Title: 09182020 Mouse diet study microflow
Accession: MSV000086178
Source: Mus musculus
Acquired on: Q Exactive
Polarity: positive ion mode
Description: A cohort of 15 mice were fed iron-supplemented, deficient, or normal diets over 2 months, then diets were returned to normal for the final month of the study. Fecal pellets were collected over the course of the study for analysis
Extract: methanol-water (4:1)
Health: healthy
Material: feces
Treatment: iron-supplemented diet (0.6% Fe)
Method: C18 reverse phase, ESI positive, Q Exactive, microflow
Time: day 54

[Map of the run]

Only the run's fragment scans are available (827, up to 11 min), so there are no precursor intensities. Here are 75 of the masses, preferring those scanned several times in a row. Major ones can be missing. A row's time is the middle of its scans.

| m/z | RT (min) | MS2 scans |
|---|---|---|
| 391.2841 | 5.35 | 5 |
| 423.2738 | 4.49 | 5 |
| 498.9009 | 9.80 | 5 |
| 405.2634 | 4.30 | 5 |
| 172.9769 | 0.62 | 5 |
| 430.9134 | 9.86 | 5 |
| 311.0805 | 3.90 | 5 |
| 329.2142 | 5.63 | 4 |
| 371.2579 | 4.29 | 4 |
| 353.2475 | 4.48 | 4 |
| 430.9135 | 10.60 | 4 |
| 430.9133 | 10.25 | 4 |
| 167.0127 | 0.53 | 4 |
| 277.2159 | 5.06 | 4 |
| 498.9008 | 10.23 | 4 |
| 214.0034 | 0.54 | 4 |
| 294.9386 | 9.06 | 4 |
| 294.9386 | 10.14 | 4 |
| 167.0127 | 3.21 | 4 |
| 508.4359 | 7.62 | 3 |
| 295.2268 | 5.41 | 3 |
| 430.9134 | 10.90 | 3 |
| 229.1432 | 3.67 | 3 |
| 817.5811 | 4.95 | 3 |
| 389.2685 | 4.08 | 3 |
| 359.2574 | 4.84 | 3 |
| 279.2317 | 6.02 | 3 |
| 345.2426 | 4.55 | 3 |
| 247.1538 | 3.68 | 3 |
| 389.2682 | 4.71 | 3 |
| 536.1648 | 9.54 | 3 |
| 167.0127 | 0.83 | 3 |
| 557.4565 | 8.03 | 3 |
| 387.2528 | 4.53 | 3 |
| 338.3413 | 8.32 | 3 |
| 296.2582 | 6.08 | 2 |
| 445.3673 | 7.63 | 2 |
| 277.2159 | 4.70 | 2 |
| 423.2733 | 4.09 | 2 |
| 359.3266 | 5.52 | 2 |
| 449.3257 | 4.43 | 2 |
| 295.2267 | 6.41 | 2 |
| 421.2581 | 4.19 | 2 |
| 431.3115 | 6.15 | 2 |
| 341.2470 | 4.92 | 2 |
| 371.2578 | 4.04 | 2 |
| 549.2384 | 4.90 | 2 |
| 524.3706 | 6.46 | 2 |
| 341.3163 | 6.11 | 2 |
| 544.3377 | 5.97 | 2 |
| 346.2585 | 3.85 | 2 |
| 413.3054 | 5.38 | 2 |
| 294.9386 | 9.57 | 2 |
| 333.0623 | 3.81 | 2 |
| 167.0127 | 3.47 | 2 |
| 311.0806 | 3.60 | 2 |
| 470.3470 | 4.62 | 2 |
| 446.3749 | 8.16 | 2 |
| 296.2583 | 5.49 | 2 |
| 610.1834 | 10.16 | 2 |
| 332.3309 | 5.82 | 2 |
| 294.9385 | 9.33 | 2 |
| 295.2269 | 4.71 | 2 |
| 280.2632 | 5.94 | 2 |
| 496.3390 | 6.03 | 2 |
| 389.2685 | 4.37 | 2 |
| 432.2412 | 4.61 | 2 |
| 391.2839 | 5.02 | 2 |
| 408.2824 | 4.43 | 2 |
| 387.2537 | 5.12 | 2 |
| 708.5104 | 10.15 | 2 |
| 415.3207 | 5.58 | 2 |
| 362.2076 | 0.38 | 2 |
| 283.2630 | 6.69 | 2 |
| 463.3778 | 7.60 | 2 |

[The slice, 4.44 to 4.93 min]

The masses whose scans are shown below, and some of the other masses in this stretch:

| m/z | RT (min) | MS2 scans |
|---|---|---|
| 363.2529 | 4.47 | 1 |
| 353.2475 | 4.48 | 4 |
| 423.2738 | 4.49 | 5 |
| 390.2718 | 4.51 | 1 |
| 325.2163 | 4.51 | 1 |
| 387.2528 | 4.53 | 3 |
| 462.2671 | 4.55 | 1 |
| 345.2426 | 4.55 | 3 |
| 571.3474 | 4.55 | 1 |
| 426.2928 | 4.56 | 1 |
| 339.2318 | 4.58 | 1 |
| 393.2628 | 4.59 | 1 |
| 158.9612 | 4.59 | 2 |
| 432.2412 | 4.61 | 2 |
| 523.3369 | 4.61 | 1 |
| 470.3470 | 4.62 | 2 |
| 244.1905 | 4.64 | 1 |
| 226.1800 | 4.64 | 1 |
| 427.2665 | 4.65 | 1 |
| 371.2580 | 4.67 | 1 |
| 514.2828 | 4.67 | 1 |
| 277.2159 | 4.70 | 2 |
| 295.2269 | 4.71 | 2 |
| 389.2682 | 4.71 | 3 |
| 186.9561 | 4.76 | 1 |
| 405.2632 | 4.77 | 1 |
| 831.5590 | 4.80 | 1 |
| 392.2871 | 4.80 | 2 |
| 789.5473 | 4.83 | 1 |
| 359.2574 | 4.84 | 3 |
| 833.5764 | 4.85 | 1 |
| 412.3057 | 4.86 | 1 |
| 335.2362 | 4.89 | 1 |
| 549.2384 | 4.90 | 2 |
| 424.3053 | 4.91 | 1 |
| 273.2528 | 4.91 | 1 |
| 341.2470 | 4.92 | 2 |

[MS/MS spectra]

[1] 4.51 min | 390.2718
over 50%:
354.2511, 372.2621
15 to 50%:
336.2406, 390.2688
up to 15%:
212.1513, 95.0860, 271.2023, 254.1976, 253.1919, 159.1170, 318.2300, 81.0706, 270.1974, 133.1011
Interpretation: Composition C24H37O4+; not identified further. What was isolated is the M+1 isotope of that ion.

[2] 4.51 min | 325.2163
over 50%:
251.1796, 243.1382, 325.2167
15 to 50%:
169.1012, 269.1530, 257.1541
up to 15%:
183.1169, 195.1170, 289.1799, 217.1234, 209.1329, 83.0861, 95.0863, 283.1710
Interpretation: C22H29O2+; most likely C22H32O4 as [M+H-2H2O]+. No structure assigned. (p = 0.76).
Candidates for C22H32O4 [M+H-2H2O]+, with the chance of each: CCOC(=O)C1(C)CCCC2(C)c3ccc(C(C)(C)O)cc3C(O)CC12 (in silico), p=0.13 | other, p=0.87
Peak formulas, by exact mass: 83.0861 C6H11+ | 95.0863 C7H11+ | 169.1012 C13H13+ | 183.1169 C14H15+ | 195.1170 C15H15+ | 209.1329 C16H17+ | 217.1234 C14H17O2+ | 243.1382 C16H19O2+ loss of C6H10 | 251.1796 C19H23+ loss of C3H6O2 | 257.1541 C17H21O2+ loss of C5H8 | 325.2167 precursor

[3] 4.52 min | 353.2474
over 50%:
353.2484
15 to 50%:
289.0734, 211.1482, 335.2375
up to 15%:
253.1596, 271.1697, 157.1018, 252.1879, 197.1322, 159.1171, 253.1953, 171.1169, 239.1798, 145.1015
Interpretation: C24H33O2+; most likely C24H36O4 as [M+H-2H2O]+. No structure assigned. (p = 0.71).
Candidates for C24H36O4 [M+H-2H2O]+, with the chance of each: CC(CCC(=O)O)C1CCC2C3=CCC4CC(O)CCC4(C)C3=CC(O)C21C, p=0.10 | other, p=0.90
Peak formulas, by exact mass: 145.1015 C11H13+ | 157.1018 C12H13+ | 159.1171 C12H15+ | 171.1169 C13H15+ | 197.1322 C15H17+ | 211.1482 C16H19+ | 239.1798 C18H23+ | 252.1879 C19H24+• | 253.1596 C18H21O+ | 253.1953 C19H25+ | 271.1697 C18H23O2+ loss of C6H10 | 335.2375 C24H31O+ loss of H2O | 353.2484 precursor

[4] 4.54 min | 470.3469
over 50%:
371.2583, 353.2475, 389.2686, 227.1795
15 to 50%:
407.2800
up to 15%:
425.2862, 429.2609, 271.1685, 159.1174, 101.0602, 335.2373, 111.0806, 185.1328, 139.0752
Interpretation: Best ion formula, uncertain: C26H48NO6+. (p = 0.65). Class: Steroids and steroid derivatives.
Peak formulas, by exact mass: 101.0602 C5H9O2+ | 111.0806 C7H11O+ | 139.0752 C8H11O2+ | 159.1174 C12H15+ | 185.1328 C14H17+ | 227.1795 C17H23+ | 353.2475 C24H33O2+ | 371.2583 C24H35O3+ | 389.2686 C24H37O4+ | 407.2800 C24H39O5+

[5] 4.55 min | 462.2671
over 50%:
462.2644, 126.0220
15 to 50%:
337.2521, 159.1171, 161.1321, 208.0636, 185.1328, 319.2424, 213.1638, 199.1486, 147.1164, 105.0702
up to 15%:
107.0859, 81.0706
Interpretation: Tentative formulas, best first: C26H40NO4S+ 0.79. If C26H40NO4S+: fragment formulas: 337.2521 C24H33O+, 319.2424 C24H31+, 213.1638 C16H21+, 208.0636 C7H14NO4S+, 199.1486 C15H19+, 185.1328 C14H17+, 161.1321 C12H17+, 159.1171 C12H15+, 147.1164 C11H15+, 126.0220 C2H8NO3S+, 107.0859 C8H11+, 105.0702 C8H9+, 81.0706 C6H9+.

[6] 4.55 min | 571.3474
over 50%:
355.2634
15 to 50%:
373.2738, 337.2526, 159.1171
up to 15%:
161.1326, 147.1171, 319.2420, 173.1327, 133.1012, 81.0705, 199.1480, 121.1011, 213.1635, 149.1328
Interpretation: C30H51O10+; most likely C30H50O10 as [M+H]+. No structure assigned. Much of the strong signal is not assigned to this ion.

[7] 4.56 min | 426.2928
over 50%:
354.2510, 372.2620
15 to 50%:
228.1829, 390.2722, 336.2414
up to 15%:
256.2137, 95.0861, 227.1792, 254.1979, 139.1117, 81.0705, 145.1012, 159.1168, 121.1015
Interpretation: Composition C24H41O6+; not identified further. What was isolated is the M+1 isotope of that ion.

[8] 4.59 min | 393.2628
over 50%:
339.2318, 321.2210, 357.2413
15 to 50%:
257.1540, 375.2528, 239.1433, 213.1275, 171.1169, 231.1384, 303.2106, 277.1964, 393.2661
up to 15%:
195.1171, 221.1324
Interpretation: C23H37O5+; most likely C23H36O5 as [M+H]+. No structure assigned. (p = 0.89).
Candidates for C23H36O5 [M+H]+, with the chance of each: CC(CC(=O)O)C1CCC2C3C(=O)CC4CC(O)CCC4(C)C3CC(O)C12C, p=0.48 | CC(CCC(=O)O)C1CCC2C3C(O)CC4CC(O)CCC4(C)C3CC3OC312, p=0.06 | 20,22-dihydrodigoxigenin, CC12CCC(O)CC1CCC1C2CC(O)C2(C)C(C3COC(=O)C3)CCC12O, p=0.04 | CC(CCC(=O)O)C1CCC2C3CCC4CC(O)CCC4(C)C3C(=O)C(O)C12, p=0.03 | other, p=0.39
Peak formulas, by exact mass: 171.1169 C13H15+ | 195.1171 C15H15+ | 213.1275 C15H17O+ | 231.1384 C15H19O2+ | 277.1964 C21H25+ | 303.2106 C23H27+ | 321.2210 C23H29O+ | 339.2318 C23H31O2+ loss of 3 H2O | 375.2528 C23H35O4+ loss of H2O | 393.2661 precursor

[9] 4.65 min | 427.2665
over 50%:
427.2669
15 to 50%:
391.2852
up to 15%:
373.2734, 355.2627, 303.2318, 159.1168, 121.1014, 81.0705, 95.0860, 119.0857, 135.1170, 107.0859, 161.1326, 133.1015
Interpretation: By mass alone: 161.1326 C12H17+, 159.1168 C12H15+, 135.1170 C10H15+, 133.1015 C10H13+, 119.0857 C9H11+, 107.0859 C8H11+, 95.0860 C7H11+, 81.0705 C6H9+.

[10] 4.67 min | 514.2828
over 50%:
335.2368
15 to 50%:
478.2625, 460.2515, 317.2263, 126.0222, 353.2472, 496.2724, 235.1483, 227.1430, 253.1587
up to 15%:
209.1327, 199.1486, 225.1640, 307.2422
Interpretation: [M+H]+ of C26H43NO7S; best candidate, uncertain: 7-oxo-taurodeoxycholate, CC(CCC(=O)NCCS(=O)(=O)O)C1CCC2C3C(=O)CC4CC(O)CCC4(C)C3CC(O)C12C. (p = 0.53).
Candidates for C26H43NO7S [M+H]+, with the chance of each: 7-oxo-taurodeoxycholate, CC(CCC(=O)NCCS(=O)(=O)O)C1CCC2C3C(=O)CC4CC(O)CCC4(C)C3CC(O)C12C, p=0.53 | other, p=0.47
Peak formulas, by exact mass: 126.0222 C2H8NO3S+ | 199.1486 C15H19+ | 209.1327 C16H17+ | 225.1640 C17H21+ | 227.1430 C16H19O+ | 235.1483 C18H19+ | 253.1587 C18H21O+ | 307.2422 C23H31+ | 317.2263 C24H29+ | 335.2368 C24H31O+ | 353.2472 C24H33O2+ | 460.2515 C26H38NO4S+ loss of 3 H2O | 478.2625 C26H40NO5S+ loss of 2 H2O | 496.2724 C26H42NO6S+ loss of H2O

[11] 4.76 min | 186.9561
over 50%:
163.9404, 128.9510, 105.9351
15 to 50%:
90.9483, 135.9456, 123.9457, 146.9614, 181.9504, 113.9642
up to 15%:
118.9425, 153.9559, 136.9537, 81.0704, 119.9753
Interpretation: Likely inorganic or metal-containing ion. (p = 0.80)

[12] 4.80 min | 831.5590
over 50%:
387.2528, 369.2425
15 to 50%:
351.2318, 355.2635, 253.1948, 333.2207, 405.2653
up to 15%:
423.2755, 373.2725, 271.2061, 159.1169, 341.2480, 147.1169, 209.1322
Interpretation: By mass alone: 159.1169 C12H15+, 147.1169 C11H15+.

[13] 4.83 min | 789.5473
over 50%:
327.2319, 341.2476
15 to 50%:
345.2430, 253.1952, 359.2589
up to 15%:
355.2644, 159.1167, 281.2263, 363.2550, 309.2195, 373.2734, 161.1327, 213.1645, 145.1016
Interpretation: Best ion formula, uncertain: C46H77O10+. (p = 0.77).
Peak formulas, by exact mass: 145.1016 C11H13+ | 159.1167 C12H15+ | 161.1327 C12H17+ | 213.1645 C16H21+ | 253.1952 C19H25+ | 281.2263 C21H29+ | 327.2319 C22H31O2+ | 341.2476 C23H33O2+ | 345.2430 C22H33O3+ | 355.2644 C24H35O2+ | 359.2589 C23H35O3+ | 373.2734 C24H37O3+

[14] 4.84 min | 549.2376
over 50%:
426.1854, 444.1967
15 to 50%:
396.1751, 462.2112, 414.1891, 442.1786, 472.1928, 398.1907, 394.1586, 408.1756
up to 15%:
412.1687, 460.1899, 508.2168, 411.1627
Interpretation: Tentative formulas, best first: C26H37N4O7S+ 0.08.

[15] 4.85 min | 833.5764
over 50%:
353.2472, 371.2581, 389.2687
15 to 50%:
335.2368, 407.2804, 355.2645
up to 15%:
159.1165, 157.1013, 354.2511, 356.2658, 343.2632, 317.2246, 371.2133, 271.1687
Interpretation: By mass alone: 157.1013 C12H13+.

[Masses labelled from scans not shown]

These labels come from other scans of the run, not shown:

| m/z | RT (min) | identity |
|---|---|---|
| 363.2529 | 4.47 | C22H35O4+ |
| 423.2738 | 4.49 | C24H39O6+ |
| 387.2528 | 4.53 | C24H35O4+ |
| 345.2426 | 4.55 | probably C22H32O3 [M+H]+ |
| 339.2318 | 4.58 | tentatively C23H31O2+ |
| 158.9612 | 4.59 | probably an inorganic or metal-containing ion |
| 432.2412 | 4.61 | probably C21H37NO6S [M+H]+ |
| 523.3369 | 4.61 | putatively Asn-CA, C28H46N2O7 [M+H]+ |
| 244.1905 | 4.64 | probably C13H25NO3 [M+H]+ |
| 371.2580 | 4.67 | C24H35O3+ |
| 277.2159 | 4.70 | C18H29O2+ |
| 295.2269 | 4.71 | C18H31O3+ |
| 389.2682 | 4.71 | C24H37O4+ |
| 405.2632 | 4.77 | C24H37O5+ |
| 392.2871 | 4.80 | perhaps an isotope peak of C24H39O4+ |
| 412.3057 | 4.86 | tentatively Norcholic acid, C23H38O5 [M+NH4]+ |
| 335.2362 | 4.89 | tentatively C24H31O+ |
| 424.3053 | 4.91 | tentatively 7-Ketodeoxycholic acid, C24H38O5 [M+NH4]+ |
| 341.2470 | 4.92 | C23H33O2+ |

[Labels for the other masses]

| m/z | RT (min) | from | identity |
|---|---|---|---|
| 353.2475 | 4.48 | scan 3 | probably C24H36O4 [M+H-2H2O]+ |
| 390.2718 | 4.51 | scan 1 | perhaps an isotope peak of C24H37O4+ |
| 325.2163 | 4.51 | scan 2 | probably C22H32O4 [M+H-2H2O]+ |
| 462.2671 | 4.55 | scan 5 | unassigned |
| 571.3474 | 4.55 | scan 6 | probably C30H50O10 [M+H]+ (the spectrum may be mixed) |
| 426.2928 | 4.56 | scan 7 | perhaps an isotope peak of C24H41O6+ |
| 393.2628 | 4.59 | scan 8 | probably C23H36O5 [M+H]+ |
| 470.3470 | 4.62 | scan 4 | tentatively C26H48NO6+ |
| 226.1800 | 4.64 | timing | probably [M+H-H2O]+ of the molecule that gives 244.1905 (C13H25NO3) |
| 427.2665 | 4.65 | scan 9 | unassigned |
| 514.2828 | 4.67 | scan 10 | tentatively 7-oxo-taurodeoxycholate, C26H43NO7S [M+H]+ |
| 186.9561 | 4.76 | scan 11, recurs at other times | probably an inorganic or metal-containing ion (perhaps background, or a peak's tail) |
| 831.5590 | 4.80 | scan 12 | unassigned |
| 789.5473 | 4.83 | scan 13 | tentatively C46H77O10+ |
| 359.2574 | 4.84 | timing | probably [M+H-2H2O]+ of the molecule that gives 412.3057 (tentatively Norcholic acid) |
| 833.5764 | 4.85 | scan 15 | unassigned |
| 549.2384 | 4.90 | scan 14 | unassigned |
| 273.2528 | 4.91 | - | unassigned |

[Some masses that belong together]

- At 4.64 min, 2 masses probably come from one molecule, C13H25NO3: 244.1905 [M+H]+ and 226.1800 [M+H-H2O]+.
- At 4.86 min, 2 masses probably come from one molecule, tentatively Norcholic acid (C23H38O5): 412.3057 [M+NH4]+ and 359.2574 [M+H-2H2O]+.